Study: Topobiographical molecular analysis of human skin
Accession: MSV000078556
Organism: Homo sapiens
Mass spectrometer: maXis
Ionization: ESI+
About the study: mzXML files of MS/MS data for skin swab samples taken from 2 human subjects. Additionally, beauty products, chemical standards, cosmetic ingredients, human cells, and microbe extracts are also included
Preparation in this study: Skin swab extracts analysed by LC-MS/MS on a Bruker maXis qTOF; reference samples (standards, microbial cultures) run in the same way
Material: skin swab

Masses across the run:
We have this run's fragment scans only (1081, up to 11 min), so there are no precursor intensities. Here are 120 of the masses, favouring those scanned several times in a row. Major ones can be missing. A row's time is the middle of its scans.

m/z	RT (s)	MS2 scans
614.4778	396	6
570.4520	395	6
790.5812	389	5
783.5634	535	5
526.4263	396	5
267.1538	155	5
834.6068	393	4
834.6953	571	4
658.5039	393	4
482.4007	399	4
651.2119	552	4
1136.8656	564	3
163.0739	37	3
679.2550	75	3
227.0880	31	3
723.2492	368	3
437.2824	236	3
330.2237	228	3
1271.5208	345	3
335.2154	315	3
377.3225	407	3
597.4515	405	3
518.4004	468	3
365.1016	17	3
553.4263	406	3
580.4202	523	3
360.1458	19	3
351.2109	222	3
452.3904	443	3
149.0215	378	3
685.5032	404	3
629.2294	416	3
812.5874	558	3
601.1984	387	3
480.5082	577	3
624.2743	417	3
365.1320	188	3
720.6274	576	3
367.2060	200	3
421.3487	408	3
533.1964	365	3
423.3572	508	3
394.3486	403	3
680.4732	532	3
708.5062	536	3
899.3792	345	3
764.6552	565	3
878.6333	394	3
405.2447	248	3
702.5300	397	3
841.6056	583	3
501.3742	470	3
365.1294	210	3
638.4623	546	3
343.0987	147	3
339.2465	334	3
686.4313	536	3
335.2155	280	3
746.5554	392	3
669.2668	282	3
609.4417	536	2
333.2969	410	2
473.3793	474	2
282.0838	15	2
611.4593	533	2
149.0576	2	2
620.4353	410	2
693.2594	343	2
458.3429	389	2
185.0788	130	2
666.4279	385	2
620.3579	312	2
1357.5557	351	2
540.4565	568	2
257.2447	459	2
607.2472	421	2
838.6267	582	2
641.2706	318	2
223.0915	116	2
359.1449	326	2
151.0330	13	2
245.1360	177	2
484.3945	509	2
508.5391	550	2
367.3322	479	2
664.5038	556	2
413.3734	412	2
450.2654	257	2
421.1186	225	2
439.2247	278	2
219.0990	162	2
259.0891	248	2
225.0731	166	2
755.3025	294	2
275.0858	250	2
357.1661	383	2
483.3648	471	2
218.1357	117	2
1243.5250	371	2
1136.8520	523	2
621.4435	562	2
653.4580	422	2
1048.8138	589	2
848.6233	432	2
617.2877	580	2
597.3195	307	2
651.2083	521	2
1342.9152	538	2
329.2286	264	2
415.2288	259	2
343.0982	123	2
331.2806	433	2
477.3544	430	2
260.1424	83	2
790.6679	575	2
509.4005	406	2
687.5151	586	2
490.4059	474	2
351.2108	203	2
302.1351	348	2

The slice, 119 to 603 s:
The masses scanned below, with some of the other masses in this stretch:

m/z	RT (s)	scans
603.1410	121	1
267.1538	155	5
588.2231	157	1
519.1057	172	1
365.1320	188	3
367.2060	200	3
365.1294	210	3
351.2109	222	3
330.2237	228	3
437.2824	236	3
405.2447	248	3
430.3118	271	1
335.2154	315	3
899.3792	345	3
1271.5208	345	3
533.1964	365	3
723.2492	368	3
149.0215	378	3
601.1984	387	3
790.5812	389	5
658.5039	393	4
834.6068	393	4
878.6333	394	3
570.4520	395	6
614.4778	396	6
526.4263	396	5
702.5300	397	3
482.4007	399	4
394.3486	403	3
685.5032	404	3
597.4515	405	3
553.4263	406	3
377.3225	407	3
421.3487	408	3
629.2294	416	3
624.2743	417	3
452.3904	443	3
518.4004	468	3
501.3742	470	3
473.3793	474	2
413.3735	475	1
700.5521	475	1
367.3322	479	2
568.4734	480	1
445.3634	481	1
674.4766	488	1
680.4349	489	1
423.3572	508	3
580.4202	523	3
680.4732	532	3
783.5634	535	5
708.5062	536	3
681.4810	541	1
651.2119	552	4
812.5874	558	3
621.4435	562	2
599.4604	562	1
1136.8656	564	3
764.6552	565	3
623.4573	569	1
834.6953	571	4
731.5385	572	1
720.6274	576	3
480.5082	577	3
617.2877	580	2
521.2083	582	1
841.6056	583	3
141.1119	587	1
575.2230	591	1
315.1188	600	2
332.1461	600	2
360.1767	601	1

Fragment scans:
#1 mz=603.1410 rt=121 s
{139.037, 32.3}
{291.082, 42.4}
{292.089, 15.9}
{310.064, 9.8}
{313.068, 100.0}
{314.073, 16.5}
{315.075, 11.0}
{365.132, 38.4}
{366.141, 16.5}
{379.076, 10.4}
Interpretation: Ion formula probably C30H28NaO12+. Another ion of the same compound would help confirm this.

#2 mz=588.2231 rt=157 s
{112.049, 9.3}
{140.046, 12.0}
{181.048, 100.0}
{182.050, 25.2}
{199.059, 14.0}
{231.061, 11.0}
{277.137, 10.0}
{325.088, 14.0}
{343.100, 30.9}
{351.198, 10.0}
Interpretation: Ion formula probably C26H38NO14+. Another ion of the same compound would help confirm this.
Assigned peaks:
  181.048 = C9H9O4+
  199.059 = C9H11O5+
  325.088 = C15H17O8+
  343.100 = C15H19O9+
  351.198 = C16H31O8+

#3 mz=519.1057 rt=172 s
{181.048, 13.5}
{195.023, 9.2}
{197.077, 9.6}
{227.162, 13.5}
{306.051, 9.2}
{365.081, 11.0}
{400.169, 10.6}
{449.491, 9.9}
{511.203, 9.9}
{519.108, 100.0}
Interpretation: Ion formula probably C22H24NaO13+. Another ion of the same compound would help confirm this.

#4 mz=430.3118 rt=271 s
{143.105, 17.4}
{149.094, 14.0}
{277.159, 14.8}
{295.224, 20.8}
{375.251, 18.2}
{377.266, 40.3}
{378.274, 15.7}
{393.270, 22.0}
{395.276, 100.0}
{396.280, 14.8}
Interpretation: Ion formula probably C23H44NO6+. This scan alone may not settle the call.
Assigned peaks:
  143.105 = C8H15O2+
  149.094 = C10H13O+
  295.224 = C18H31O3+
  377.266 = C23H37O4+ (loss of 2 H2O + NH3)
  395.276 = C23H39O5+ (loss of H2O + NH3)

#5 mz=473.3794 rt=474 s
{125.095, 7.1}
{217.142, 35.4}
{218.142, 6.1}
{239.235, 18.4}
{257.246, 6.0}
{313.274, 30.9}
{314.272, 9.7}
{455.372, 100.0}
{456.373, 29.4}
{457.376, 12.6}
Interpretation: Ion formula probably C27H53O6+.
Assigned peaks:
  125.095 = C8H13O+
  217.142 = C11H21O4+
  239.235 = C16H31O+
  257.246 = C16H33O2+
  313.274 = C19H37O3+
  455.372 = C27H51O5+ (loss of H2O)

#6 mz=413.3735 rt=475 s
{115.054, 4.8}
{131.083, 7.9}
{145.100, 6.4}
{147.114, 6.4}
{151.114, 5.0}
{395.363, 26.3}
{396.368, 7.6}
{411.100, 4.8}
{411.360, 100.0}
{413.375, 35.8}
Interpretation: Ion formula probably C29H49O+. This scan alone may not settle the call.

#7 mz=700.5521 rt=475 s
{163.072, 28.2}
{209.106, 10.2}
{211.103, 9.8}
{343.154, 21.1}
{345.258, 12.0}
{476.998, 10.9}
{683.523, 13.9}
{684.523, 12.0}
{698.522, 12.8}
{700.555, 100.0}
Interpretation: Ion formula probably C36H78NO11+. This scan alone may not settle the call.

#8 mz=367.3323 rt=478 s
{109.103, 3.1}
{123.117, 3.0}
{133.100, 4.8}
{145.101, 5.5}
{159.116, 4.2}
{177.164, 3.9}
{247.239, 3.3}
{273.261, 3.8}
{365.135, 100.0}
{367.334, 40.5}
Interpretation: Ion formula probably C27H43+. This scan alone may not settle the call. Some main peaks are unassigned, so the spectrum may be mixed.

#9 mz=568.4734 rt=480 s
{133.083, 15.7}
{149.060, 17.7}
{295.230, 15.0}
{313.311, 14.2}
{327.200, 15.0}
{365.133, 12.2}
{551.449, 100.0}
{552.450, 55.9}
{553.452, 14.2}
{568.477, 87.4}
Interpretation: Composition C30H66NO8+; not identified further. This scan alone may not settle the call.
Assigned peaks:
  149.060 = C9H9O2+
  327.200 = C14H31O8+
  551.449 = C30H63O8+ (loss of NH3)
  552.450 = C29H62NO8+ (loss of CH4)
  568.477 = precursor

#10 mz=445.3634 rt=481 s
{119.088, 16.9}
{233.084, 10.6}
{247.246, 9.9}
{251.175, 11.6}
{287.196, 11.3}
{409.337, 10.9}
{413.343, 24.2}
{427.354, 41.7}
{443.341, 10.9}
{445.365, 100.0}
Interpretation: Ion formula probably C29H49O3+. This scan alone may not settle the call.

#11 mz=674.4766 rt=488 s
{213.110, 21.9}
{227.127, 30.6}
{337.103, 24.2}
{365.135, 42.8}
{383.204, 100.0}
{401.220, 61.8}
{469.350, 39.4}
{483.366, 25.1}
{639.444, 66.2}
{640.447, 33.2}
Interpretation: Ion formula probably C36H68NO10+. This scan alone may not settle the call.
Assigned peaks:
  213.110 = C11H17O4+
  227.127 = C12H19O4+
  469.350 = C27H49O6+
  483.366 = C28H51O6+
  639.444 = C36H63O9+ (loss of H2O + NH3)

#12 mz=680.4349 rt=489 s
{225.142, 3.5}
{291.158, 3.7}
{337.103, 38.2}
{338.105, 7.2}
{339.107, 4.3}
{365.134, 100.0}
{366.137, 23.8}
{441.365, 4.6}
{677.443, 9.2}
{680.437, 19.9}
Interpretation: Ion C37H62NO10+, likely [M+NH4]+ of C37H58O10; structure open. This scan alone may not settle the call.

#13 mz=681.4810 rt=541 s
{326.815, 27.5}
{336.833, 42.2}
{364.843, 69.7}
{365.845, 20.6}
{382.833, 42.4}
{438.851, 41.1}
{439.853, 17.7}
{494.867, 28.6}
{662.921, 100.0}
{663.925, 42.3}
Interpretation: Ion formula probably C42H67NO4P+. The selected precursor is its M+1 isotope peak.

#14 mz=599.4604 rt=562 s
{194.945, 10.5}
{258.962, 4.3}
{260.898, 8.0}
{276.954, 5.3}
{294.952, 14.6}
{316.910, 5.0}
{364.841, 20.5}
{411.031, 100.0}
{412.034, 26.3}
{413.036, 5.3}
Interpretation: Ion formula probably C38H63O5+. This scan alone may not settle the call. Some main peaks are unassigned, so the spectrum may be mixed.

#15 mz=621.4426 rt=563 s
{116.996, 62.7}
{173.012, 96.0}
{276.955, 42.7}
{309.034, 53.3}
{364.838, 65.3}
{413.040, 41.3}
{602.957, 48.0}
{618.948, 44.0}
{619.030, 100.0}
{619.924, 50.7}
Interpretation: Ion formula probably C38H62NaO5+. Another ion of the same compound would help confirm this.

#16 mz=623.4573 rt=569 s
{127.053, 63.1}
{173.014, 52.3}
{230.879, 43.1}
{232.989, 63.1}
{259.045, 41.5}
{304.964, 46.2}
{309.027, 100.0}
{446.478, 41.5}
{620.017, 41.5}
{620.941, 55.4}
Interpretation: Ion formula probably C38H64NaO5+. Another ion of the same compound would help confirm this. Some main peaks are unassigned, so the spectrum may be mixed.

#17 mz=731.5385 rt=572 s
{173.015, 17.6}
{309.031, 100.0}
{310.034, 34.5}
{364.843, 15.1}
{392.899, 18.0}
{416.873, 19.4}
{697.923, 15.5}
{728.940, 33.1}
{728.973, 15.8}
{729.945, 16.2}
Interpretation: Ion formula probably C42H76NaO8+. Another ion of the same compound would help confirm this.

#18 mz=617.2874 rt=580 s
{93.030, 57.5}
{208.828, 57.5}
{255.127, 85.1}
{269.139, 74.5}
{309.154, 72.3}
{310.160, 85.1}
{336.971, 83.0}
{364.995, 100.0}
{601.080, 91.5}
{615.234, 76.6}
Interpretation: Ion formula probably C31H46NaO11+. Another ion of the same compound would help confirm this.

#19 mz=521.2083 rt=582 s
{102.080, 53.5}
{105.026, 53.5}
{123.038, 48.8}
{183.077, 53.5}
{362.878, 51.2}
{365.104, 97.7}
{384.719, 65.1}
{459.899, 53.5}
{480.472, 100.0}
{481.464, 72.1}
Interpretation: Ion formula probably C28H34NaO8+. Another ion of the same compound would help confirm this.

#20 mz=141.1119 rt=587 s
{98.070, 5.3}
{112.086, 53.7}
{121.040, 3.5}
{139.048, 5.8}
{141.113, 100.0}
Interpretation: Ion formula probably C6H13N4+.
Assigned peaks:
  98.070 = C4H8N3+ (loss of C2H5N)
  112.086 = C5H10N3+ (loss of CH3N)
  141.113 = precursor
Chance of each structure for C6H12N4 [M+H]+:
  Methenamine, C1N2CN3CN1CN(C2)C3: 11%
  1,3,5,7-tetrazatricyclo[5.1.1.13,5]decane, C1N2CN1CN1CN(C1)C2: 5%
  other: 84%

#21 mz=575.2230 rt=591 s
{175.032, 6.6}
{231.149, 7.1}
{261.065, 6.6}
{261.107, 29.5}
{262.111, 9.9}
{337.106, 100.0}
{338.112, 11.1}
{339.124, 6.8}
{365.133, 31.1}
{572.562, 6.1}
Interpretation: Ion C31H36NaO9+, likely [M+Na]+ of C31H36O9; structure open. This scan alone may not settle the call.
Assigned peaks:
  261.107 = C13H18NaO4+
  339.124 = C20H19O5+

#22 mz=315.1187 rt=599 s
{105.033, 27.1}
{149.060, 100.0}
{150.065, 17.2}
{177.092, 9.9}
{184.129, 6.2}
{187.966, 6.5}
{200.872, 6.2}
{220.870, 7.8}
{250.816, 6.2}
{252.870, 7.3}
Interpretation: Tentatively Diethylene glycol dibenzoate, O=C(OCCOCCOC(=O)c1ccccc1)c1ccccc1 (C18H18O5, [M+H]+).
Assigned peaks:
  105.033 = C7H5O+
  149.060 = C9H9O2+
  177.092 = C11H13O2+

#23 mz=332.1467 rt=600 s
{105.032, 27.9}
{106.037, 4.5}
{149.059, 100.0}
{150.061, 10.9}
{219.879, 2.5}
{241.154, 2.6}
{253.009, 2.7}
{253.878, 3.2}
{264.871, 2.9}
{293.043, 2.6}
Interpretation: [M+NH4]+ of C18H18O5; a weak lead is Diethylene glycol dibenzoate, O=C(OCCOCCOC(=O)c1ccccc1)c1ccccc1 or something close to it.
Assigned peaks:
  105.032 = C7H5O+
  149.059 = C9H9O2+
Chance of each structure for C18H18O5 [M+NH4]+:
  Diethylene glycol dibenzoate, O=C(OCCOCCOC(=O)c1ccccc1)c1ccccc1: 27%
  other: 73%

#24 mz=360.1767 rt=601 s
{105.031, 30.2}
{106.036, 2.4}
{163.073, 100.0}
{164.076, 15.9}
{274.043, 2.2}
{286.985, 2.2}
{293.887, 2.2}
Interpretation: Ion formula probably C20H26NO5+. Another ion of the same compound would help confirm this.
Assigned peaks:
  105.031 = C7H5O+
  163.073 = C10H11O2+

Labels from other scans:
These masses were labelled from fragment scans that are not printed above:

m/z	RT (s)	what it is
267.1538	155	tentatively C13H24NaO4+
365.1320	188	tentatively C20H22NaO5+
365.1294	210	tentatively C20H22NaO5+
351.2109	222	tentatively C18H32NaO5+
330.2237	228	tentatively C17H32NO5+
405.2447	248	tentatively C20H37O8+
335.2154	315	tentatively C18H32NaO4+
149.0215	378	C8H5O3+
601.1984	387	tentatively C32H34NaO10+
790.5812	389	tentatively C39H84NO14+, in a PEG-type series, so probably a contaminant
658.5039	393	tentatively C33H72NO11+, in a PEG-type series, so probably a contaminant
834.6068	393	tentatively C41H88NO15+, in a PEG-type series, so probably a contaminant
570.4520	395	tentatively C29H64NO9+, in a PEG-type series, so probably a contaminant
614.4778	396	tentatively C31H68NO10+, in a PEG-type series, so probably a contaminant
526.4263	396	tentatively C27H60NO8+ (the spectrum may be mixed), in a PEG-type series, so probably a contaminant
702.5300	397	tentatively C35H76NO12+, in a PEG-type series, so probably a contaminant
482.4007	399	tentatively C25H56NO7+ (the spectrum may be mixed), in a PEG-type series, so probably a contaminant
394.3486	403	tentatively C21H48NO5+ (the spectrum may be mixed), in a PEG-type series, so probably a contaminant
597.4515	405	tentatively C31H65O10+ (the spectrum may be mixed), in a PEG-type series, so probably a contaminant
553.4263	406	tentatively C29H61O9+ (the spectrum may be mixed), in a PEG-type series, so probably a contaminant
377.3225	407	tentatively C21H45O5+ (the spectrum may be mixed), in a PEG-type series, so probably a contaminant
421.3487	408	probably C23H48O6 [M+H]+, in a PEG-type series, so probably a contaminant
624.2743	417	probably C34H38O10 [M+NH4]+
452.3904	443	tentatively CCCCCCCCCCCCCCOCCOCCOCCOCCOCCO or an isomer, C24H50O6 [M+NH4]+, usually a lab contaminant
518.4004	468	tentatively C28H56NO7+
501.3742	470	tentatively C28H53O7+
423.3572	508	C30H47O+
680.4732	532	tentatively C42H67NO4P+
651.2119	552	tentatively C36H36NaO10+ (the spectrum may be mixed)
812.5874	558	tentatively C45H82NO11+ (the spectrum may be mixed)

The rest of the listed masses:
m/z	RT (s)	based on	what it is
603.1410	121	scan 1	tentatively C30H28NaO12+
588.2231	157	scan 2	tentatively C26H38NO14+
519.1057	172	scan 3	tentatively C22H24NaO13+
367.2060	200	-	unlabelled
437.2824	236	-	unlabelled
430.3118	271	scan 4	tentatively C23H44NO6+
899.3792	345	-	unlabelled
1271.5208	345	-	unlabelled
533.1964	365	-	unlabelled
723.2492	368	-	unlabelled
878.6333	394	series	likely a PEG-type polymer or detergent, one of a series with steps of C2H4O
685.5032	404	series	likely a PEG-type polymer or detergent, one of a series with steps of C2H4O
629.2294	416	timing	probably [M+Na]+ of the molecule that gives 624.2743 (C34H38O10)
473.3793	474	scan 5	tentatively C27H53O6+
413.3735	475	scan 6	tentatively C29H49O+
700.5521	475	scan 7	tentatively C36H78NO11+
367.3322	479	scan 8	tentatively C27H43+ (the spectrum may be mixed)
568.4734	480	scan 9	probably C30H66NO8+
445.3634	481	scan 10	tentatively C29H49O3+
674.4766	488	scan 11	tentatively C36H68NO10+
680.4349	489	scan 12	probably C37H58O10 [M+NH4]+
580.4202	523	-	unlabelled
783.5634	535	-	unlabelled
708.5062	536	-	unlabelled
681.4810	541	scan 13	perhaps an isotope peak of C42H67NO4P+
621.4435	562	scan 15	tentatively C38H62NaO5+
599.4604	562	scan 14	tentatively C38H63O5+ (the spectrum may be mixed)
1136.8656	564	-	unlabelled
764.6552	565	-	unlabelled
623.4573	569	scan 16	tentatively C38H64NaO5+ (the spectrum may be mixed)
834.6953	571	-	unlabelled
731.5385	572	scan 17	tentatively C42H76NaO8+
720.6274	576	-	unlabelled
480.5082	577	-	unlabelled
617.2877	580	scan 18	tentatively C31H46NaO11+
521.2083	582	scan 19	tentatively C28H34NaO8+
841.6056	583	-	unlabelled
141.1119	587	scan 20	tentatively C6H13N4+
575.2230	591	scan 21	probably C31H36O9 [M+Na]+
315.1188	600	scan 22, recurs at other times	tentatively Diethylene glycol dibenzoate, C18H18O5 [M+H]+, usually a lab contaminant (perhaps background, or a peak's tail)
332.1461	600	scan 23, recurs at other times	tentatively Diethylene glycol dibenzoate or an isomer, C18H18O5 [M+NH4]+, usually a lab contaminant (perhaps background, or a peak's tail)
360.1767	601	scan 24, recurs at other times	tentatively C20H26NO5+ (perhaps background, or a peak's tail)

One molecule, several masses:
- At 417 s, 2 masses probably come from one molecule, C34H38O10: 624.2743 [M+NH4]+ and 629.2294 [M+Na]+.